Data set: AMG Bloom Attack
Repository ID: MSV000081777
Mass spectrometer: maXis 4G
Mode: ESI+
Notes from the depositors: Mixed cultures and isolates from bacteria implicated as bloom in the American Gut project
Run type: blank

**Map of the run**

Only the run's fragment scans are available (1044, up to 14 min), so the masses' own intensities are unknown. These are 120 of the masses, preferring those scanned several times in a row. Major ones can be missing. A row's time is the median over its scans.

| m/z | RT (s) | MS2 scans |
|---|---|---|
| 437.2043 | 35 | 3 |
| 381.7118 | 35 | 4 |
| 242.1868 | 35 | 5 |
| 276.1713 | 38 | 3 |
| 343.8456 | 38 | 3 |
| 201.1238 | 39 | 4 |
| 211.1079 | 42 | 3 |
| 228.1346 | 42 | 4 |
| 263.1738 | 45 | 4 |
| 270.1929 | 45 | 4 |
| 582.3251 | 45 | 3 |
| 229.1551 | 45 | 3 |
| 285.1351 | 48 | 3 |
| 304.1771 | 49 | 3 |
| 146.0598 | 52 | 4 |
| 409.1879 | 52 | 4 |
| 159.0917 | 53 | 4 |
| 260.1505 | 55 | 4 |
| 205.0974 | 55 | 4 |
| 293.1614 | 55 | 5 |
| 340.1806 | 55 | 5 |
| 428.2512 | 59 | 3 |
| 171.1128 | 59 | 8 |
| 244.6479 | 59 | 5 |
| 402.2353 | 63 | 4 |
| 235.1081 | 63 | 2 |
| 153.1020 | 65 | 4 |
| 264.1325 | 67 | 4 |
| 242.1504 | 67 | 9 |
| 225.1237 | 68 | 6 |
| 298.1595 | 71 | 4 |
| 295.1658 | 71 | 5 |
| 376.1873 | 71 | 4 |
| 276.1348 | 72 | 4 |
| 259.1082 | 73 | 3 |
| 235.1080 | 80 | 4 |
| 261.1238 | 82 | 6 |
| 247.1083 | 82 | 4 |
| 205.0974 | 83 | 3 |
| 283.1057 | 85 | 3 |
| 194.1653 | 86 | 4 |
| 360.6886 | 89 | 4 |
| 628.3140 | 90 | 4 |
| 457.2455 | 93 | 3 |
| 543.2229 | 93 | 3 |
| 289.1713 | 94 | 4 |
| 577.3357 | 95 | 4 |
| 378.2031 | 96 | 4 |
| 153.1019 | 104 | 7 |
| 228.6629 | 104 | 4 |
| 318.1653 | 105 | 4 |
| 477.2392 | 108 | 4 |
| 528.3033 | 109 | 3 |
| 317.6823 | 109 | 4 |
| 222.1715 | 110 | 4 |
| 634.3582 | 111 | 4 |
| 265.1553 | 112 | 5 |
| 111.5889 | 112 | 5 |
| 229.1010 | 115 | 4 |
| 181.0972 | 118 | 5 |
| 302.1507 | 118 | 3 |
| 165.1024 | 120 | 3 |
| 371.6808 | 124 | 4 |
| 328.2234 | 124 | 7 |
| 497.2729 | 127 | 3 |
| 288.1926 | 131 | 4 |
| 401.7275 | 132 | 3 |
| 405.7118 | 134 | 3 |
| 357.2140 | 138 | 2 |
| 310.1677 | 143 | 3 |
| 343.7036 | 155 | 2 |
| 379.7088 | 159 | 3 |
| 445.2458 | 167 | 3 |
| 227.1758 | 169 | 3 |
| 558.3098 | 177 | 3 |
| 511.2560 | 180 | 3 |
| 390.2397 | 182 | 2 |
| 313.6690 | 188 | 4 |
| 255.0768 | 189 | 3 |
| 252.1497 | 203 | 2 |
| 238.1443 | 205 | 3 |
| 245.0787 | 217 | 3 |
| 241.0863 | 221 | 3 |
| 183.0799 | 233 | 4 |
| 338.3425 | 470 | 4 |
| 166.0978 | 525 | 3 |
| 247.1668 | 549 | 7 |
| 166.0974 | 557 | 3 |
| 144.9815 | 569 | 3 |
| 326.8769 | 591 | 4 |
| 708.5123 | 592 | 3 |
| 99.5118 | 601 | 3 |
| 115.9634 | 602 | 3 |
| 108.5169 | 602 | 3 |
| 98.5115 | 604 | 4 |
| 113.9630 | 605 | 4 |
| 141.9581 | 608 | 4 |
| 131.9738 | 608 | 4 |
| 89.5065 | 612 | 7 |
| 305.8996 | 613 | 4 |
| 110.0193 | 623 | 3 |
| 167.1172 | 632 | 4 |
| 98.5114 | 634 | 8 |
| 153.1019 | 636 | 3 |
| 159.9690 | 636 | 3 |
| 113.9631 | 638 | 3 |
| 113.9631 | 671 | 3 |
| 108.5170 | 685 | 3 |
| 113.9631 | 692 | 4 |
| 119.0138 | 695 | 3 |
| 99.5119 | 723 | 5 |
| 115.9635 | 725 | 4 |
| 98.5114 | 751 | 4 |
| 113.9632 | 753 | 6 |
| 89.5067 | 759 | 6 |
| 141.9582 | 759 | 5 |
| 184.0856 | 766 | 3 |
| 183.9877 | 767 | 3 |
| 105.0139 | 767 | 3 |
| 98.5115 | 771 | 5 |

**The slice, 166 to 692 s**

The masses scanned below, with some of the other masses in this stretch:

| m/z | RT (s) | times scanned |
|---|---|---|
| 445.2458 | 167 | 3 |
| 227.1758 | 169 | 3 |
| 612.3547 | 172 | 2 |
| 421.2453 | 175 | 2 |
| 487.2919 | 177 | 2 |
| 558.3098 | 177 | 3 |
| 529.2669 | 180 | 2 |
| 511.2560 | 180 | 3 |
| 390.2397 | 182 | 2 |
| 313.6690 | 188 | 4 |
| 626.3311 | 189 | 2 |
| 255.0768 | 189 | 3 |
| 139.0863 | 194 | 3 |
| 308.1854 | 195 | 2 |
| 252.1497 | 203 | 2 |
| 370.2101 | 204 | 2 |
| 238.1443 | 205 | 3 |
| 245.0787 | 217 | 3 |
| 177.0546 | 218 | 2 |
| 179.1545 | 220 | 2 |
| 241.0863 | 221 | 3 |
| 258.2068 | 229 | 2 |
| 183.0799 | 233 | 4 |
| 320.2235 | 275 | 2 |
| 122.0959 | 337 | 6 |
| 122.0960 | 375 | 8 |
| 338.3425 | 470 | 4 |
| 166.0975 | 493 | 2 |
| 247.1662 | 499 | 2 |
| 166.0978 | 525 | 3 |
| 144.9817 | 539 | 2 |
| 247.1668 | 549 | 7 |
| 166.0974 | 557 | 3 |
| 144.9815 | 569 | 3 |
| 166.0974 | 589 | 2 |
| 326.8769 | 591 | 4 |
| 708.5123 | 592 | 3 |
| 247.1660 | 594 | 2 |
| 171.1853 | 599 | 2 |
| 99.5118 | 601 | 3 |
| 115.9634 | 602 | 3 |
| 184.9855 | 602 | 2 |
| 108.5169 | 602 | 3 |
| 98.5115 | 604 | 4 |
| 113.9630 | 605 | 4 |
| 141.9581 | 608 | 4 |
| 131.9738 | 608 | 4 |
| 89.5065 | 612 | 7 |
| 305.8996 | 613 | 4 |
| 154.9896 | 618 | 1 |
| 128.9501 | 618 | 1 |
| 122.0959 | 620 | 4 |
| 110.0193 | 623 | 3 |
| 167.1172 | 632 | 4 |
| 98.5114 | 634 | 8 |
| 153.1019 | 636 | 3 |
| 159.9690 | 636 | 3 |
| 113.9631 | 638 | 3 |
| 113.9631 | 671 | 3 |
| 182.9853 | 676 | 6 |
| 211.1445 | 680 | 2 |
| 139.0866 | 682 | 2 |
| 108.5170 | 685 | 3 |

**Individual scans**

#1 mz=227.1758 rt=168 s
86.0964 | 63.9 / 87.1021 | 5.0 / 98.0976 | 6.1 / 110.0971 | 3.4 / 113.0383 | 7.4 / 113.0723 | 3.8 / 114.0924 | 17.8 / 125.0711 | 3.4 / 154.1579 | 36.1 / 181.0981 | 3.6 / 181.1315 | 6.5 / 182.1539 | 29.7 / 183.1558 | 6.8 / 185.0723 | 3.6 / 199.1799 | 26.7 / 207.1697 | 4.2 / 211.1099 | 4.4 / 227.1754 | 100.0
Likely formula C12H22N2O2 ([M+H]+, ion C12H23N2O2+). Estimated probability 0.96. Class: Carboxylic acids and derivatives.
Chance of each structure for C12H22N2O2 [M+H]+: Cyclo(L-leucyl-leucyl), CC(C)CC1NC(=O)C(CC(C)C)NC1=O (51%); Cyclo-(Leu-Ile), CCC(C)C1N=C(O)C(CC(C)C)N=C1O (4%); not listed (45%)
Annotated peaks: 86.0964 C5H12N+; 98.0976 C6H12N+; 110.0971 C7H12N+; 113.0383 C9H5+; 114.0924 C6H12NO+; 125.0711 C6H9N2O+; 154.1579 C10H20N+ (loss of C2H3NO2); 181.1315 C10H17N2O+ (loss of C2H6O); 182.1539 C11H20NO+ (loss of CH3NO); 199.1799 C11H23N2O+ (loss of CO); 227.1754 precursor

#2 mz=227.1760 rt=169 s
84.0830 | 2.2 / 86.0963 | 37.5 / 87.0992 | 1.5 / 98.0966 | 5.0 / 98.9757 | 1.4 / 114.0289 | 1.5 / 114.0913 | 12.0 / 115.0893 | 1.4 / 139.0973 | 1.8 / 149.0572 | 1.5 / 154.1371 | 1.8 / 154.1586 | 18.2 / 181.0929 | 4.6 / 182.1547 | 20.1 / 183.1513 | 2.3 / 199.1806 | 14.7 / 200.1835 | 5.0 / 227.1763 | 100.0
Likely formula C12H22N2O2 ([M+H]+, ion C12H23N2O2+). Estimated probability 0.96. Class: Carboxylic acids and derivatives.
Chance of each structure for C12H22N2O2 [M+H]+: Cyclo(L-leucyl-leucyl), CC(C)CC1NC(=O)C(CC(C)C)NC1=O (51%); Cyclo-(Leu-Ile), CCC(C)C1N=C(O)C(CC(C)C)N=C1O (4%); not listed (45%)
Annotated peaks: 86.0963 C5H12N+; 98.0966 C6H12N+; 114.0913 C6H12NO+; 154.1586 C10H20N+ (loss of C2H3NO2); 182.1547 C11H20NO+ (loss of CH3NO); 199.1806 C11H23N2O+ (loss of CO); 227.1763 precursor

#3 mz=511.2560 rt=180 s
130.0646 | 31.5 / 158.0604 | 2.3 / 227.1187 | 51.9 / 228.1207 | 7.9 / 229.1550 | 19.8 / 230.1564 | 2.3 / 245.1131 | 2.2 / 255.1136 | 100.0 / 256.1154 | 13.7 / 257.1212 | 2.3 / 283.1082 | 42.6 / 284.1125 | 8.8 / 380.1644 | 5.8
Likely formula C27H34N4O6 ([M+H]+, ion C27H35N4O6+). Estimated probability 0.96.
Annotated peaks: 130.0646 C9H8N+; 227.1187 C14H15N2O+; 229.1550 C11H21N2O3+; 283.1082 C16H15N2O3+; 380.1644 C26H22NO2+

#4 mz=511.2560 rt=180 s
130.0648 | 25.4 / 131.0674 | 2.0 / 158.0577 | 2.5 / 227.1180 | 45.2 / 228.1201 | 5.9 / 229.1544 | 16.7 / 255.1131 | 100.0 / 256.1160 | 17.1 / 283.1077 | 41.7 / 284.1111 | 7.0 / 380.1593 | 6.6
Likely formula C27H34N4O6 ([M+H]+, ion C27H35N4O6+). Estimated probability 0.96.
Annotated peaks: 130.0648 C9H8N+; 227.1180 C14H15N2O+; 229.1544 C11H21N2O3+; 255.1131 C15H15N2O2+; 283.1077 C16H15N2O3+

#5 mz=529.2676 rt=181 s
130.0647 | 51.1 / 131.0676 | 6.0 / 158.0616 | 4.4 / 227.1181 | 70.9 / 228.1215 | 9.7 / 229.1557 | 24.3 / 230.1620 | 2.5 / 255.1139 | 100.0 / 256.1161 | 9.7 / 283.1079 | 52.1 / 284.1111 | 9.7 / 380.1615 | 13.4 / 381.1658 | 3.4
The ion is C27H37N4O7+. Another ion of the same compound would help confirm this. Estimated probability 0.92.
Annotated peaks: 130.0647 C9H8N+; 227.1181 C14H15N2O+

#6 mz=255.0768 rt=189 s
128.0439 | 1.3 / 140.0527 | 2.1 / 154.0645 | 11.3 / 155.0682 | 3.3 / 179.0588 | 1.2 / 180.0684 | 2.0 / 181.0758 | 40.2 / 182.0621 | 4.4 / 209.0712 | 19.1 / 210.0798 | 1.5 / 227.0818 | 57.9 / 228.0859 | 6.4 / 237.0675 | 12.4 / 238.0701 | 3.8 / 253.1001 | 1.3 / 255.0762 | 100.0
Likely formula C14H10N2O3 ([M+H]+, ion C14H11N2O3+). Estimated probability 0.97.
Chance of each structure for C14H10N2O3 [M+H]+: 9H-Pyrido(3,4-b)indole-3-carboxylic acid, 1-acetyl-, CC(=O)c1nc(C(=O)O)cc2c1[nH]c1ccccc12 (15%); O=C(O)c1cc2c([nH]c3ccccc32)c(C=CO)n1 (in silico) (10%); not listed (75%)
Annotated peaks: 154.0645 C11H8N+; 181.0758 C12H9N2+ (loss of C2H2O3); 209.0712 C13H9N2O+ (loss of CH2O2); 227.0818 C13H11N2O2+ (loss of CO); 255.0762 precursor

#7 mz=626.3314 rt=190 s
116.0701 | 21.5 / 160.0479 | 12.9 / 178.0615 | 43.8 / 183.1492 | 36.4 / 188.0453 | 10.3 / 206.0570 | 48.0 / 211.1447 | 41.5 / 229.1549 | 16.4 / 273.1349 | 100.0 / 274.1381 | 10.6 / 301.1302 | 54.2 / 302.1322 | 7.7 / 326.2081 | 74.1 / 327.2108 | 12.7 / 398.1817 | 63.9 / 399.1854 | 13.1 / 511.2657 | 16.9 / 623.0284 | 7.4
Likely formula C31H43N7O7 ([M+H]+, ion C31H44N7O7+). Estimated probability 0.96. Class: Carboxylic acids and derivatives.
Annotated peaks: 116.0701 C5H10NO2+; 178.0615 C8H8N3O2+; 183.1492 C10H19N2O+; 188.0453 C9H6N3O2+; 211.1447 C11H19N2O2+; 229.1549 C11H21N2O3+; 398.1817 C20H24N5O4+

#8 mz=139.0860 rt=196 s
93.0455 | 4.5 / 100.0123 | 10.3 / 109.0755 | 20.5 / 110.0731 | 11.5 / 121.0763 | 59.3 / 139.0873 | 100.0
The ion is C7H11N2O+. Estimated probability 0.93.
Annotated peaks: 93.0455 C5H5N2+ (loss of C2H6O); 109.0755 C6H9N2+ (loss of CH2O); 121.0763 C7H9N2+ (loss of H2O); 139.0873 precursor

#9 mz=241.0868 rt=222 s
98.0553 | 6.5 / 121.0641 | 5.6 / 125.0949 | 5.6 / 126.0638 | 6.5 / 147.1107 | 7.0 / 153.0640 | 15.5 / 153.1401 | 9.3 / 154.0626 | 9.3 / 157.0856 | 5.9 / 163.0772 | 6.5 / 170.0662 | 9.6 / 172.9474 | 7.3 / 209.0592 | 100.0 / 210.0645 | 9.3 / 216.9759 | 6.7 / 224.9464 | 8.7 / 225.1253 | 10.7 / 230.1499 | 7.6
Likely formula C15H12O3 ([M+H]+, ion C15H13O3+). Estimated probability 0.90.
Chance of each structure for C15H12O3 [M+H]+: Methyl 2-benzoylbenzoate, COC(=O)c1ccccc1C(=O)c1ccccc1 (36%); methyl 3-methylbenzo[g][1]benzofuran-2-carboxylate, COC(=O)c1oc2c(ccc3ccccc32)c1C (14%); not listed (50%)
Annotated peaks: 121.0641 C8H9O+; 209.0592 C14H9O2+ (loss of CH4O)

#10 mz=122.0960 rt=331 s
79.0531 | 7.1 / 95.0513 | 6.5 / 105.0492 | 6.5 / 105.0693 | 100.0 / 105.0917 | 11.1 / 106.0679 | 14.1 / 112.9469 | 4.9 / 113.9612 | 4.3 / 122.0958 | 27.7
The ion is C8H12N+. Estimated probability 1.00. Class: Benzene and substituted derivatives.
Annotated peaks: 79.0531 C6H7+ (loss of C2H5N); 105.0693 C8H9+ (loss of NH3); 122.0958 precursor

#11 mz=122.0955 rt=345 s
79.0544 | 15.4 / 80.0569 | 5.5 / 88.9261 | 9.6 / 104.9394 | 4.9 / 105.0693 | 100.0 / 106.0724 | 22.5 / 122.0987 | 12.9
The ion is C8H12N+. Estimated probability 1.00. Class: Benzene and substituted derivatives.
Annotated peaks: 79.0544 C6H7+ (loss of C2H5N); 105.0693 C8H9+ (loss of NH3)

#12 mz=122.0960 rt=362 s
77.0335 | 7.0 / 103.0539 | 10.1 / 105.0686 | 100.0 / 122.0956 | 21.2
The ion is C8H12N+. Estimated probability 1.00. Class: Benzene and substituted derivatives.
Annotated peaks: 105.0686 C8H9+ (loss of NH3); 122.0956 precursor

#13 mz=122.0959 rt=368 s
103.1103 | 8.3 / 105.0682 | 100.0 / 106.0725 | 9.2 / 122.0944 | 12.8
The ion is C8H12N+. Estimated probability 0.92.
Annotated peaks: 105.0682 C8H9+ (loss of NH3); 122.0944 precursor

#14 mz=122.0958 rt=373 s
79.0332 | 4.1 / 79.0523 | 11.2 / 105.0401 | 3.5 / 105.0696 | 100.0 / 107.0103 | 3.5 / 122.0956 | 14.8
The ion is C8H12N+. Estimated probability 1.00. Class: Benzene and substituted derivatives.
Annotated peaks: 79.0523 C6H7+ (loss of C2H5N); 105.0696 C8H9+ (loss of NH3); 122.0956 precursor

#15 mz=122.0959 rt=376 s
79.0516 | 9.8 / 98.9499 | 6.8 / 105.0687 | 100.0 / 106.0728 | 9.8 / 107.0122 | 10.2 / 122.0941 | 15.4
The ion is C8H12N+. Estimated probability 1.00. Class: Benzene and substituted derivatives.
Annotated peaks: 105.0687 C8H9+ (loss of NH3)

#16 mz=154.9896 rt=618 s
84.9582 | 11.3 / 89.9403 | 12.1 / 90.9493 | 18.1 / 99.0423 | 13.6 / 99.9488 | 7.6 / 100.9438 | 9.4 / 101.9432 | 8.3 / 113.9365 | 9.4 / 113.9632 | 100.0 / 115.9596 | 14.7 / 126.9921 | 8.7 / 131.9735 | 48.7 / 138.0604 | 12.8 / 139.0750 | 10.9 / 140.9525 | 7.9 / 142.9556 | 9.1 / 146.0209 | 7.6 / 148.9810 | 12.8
Reads as inorganic or metal-containing ion. This scan alone may not settle the call. Estimated probability 0.78.

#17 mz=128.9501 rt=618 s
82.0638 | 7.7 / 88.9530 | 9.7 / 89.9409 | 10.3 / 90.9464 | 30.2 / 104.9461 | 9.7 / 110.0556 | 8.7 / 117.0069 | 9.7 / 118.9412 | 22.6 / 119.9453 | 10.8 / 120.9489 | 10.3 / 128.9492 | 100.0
Best ion formula, uncertain: C2H3Cl2O2+. This scan alone may not settle the call.

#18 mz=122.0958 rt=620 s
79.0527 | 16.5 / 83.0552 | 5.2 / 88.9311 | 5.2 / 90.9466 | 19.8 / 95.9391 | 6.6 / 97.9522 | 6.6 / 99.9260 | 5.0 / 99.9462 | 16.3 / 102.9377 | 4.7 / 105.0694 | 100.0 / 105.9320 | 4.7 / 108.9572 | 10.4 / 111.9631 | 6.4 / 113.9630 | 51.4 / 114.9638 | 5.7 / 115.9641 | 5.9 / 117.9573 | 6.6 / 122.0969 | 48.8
The ion is C8H12N+. Estimated probability 0.96. Class: Benzene and substituted derivatives. This scan alone may not settle the call.
Annotated peaks: 79.0527 C6H7+ (loss of C2H5N); 105.0694 C8H9+ (loss of NH3); 122.0969 precursor

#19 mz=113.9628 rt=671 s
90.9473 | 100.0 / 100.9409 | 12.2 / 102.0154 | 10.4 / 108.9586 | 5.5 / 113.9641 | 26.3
Reads as iron adduct ion (FeC2H4NO+). This scan alone may not settle the call. Estimated probability 0.93.

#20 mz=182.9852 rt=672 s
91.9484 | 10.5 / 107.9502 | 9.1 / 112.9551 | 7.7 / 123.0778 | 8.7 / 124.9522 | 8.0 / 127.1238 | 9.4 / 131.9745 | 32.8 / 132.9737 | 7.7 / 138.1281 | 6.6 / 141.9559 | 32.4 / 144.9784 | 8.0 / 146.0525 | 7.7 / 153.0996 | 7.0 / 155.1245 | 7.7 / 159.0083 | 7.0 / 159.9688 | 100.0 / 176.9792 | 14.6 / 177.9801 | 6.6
Reads as inorganic or metal-containing ion. This scan alone may not settle the call. Estimated probability 0.78.

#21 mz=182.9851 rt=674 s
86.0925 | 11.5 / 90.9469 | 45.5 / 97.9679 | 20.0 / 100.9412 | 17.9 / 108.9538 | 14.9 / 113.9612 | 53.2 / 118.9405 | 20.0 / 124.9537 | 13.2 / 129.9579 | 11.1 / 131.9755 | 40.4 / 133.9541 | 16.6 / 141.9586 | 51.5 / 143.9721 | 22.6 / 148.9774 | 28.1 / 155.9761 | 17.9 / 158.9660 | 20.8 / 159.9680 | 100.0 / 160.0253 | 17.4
Reads as inorganic or metal-containing ion. Estimated probability 0.80.

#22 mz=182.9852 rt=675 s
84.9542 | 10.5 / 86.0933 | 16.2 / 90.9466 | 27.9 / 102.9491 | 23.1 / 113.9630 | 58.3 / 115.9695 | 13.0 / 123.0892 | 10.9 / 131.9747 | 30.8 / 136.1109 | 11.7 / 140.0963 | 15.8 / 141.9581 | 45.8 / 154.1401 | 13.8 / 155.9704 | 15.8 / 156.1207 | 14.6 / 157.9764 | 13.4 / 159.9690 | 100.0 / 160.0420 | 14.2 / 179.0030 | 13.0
Reads as inorganic or metal-containing ion. This scan alone may not settle the call. Estimated probability 0.78.

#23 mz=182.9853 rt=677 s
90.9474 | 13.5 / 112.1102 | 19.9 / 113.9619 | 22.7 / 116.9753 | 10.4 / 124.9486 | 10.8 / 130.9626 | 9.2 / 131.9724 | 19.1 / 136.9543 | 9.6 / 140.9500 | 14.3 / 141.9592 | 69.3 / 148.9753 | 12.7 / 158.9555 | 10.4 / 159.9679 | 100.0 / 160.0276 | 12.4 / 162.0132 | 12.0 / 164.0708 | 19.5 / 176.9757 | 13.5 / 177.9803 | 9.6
Reads as inorganic or metal-containing ion. This scan alone may not settle the call. Estimated probability 0.78.

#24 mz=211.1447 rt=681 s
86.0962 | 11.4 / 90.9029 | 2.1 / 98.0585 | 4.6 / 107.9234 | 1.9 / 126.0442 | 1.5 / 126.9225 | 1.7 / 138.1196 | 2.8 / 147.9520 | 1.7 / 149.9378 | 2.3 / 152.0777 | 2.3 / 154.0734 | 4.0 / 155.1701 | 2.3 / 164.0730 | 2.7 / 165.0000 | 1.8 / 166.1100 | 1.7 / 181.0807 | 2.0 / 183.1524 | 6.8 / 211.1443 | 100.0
Best ion formula, uncertain: C11H19N2O2+.

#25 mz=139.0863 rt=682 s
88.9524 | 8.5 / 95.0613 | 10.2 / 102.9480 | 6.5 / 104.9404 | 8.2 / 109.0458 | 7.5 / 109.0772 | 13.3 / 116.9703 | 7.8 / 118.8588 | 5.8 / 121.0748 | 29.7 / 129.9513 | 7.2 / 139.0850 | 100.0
Likely formula C7H10N2O ([M+H]+, ion C7H11N2O+). Estimated probability 0.86.
Chance of each structure for C7H10N2O [M+H]+: 3-(5-methyl-1H-imidazol-4-yl)prop-2-en-1-ol, Cc1[nH]cnc1C=CCO (20%); 4-(1H-imidazol-2-yl)butanal, O=CCCCc1ncc[nH]1 (14%); [1-(1H-imidazol-5-yl)cyclopropyl]methanol, OCC1(c2cnc[nH]2)CC1 (7%); not listed (59%)
Annotated peaks: 95.0613 C5H7N2+ (loss of C2H4O); 109.0772 C6H9N2+ (loss of CH2O); 121.0748 C7H9N2+ (loss of H2O); 139.0850 precursor

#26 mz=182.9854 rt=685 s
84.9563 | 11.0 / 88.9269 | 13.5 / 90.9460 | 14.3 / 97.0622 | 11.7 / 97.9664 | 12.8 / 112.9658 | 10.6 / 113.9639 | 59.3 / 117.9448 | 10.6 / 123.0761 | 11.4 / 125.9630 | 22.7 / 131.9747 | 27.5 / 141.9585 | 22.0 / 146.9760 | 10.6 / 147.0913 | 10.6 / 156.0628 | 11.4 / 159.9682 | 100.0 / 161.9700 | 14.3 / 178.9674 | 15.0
Reads as inorganic or metal-containing ion. This scan alone may not settle the call. Estimated probability 0.78.

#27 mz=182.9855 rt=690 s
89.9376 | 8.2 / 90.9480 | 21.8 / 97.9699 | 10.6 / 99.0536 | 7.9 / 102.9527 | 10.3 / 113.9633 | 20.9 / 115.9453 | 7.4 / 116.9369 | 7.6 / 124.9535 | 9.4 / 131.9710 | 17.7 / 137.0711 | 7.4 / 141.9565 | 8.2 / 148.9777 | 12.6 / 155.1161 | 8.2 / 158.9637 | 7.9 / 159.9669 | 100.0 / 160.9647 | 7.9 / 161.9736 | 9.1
Reads as inorganic or metal-containing ion. This scan alone may not settle the call. Estimated probability 0.78.

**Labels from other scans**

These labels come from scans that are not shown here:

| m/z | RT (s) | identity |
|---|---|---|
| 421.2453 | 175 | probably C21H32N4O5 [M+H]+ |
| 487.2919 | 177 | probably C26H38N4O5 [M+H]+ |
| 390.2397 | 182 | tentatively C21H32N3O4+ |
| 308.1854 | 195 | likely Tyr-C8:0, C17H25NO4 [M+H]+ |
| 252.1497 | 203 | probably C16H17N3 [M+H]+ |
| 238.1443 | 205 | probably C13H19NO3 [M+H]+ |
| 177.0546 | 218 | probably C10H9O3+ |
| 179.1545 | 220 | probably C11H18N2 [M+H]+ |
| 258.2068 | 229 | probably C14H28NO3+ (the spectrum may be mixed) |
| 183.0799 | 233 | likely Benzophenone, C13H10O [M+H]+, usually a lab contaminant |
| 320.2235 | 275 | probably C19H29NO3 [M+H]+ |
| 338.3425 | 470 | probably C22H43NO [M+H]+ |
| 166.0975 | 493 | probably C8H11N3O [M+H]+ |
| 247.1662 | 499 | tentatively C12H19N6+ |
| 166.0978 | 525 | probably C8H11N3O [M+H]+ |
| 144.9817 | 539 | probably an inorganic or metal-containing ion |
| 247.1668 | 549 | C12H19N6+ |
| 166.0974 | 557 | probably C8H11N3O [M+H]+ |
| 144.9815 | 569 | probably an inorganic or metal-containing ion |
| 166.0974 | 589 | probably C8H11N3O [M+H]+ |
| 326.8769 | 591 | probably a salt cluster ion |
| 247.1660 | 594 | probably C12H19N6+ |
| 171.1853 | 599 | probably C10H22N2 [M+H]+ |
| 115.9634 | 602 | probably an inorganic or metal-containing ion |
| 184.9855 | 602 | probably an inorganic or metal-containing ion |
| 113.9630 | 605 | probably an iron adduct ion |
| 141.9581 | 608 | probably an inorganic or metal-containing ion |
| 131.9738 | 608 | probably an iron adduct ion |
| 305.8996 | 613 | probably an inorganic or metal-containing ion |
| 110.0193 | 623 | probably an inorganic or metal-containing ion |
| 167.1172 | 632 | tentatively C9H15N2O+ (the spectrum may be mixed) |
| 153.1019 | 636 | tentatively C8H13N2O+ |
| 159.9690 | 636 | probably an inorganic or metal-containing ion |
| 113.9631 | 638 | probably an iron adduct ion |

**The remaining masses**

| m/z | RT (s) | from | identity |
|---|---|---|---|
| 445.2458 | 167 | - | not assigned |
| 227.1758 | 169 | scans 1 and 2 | probably C12H22N2O2 [M+H]+ |
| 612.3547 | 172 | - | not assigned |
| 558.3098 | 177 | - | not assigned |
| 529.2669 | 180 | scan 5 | probably C27H37N4O7+ |
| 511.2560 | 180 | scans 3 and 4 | probably C27H34N4O6 [M+H]+ |
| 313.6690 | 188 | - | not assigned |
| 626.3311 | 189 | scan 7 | probably C31H43N7O7 [M+H]+ |
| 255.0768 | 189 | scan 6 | probably C14H10N2O3 [M+H]+ |
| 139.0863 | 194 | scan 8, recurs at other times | C7H11N2O+ (perhaps background, or a peak's tail) |
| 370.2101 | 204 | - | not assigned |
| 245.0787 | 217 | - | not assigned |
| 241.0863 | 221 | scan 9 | probably C15H12O3 [M+H]+ |
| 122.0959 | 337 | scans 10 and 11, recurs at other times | C8H12N+ (perhaps background, or a peak's tail) |
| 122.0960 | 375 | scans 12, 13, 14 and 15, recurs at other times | C8H12N+ (perhaps background, or a peak's tail) |
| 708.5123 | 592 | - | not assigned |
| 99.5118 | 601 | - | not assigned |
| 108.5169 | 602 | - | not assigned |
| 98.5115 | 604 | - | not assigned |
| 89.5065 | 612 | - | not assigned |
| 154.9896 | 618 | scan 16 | probably an inorganic or metal-containing ion |
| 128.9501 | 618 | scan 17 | tentatively C2H3Cl2O2+ |
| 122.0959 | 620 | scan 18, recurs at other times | probably C8H12N+ (perhaps background, or a peak's tail) |
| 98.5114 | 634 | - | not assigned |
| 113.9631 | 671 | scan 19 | probably an iron adduct ion |
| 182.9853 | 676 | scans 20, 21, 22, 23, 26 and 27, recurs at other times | probably an inorganic or metal-containing ion (perhaps background, or a peak's tail) |
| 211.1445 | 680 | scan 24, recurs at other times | tentatively C11H19N2O2+ (perhaps background, or a peak's tail) |
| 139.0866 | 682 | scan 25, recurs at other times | probably C7H10N2O [M+H]+ (perhaps background, or a peak's tail) |
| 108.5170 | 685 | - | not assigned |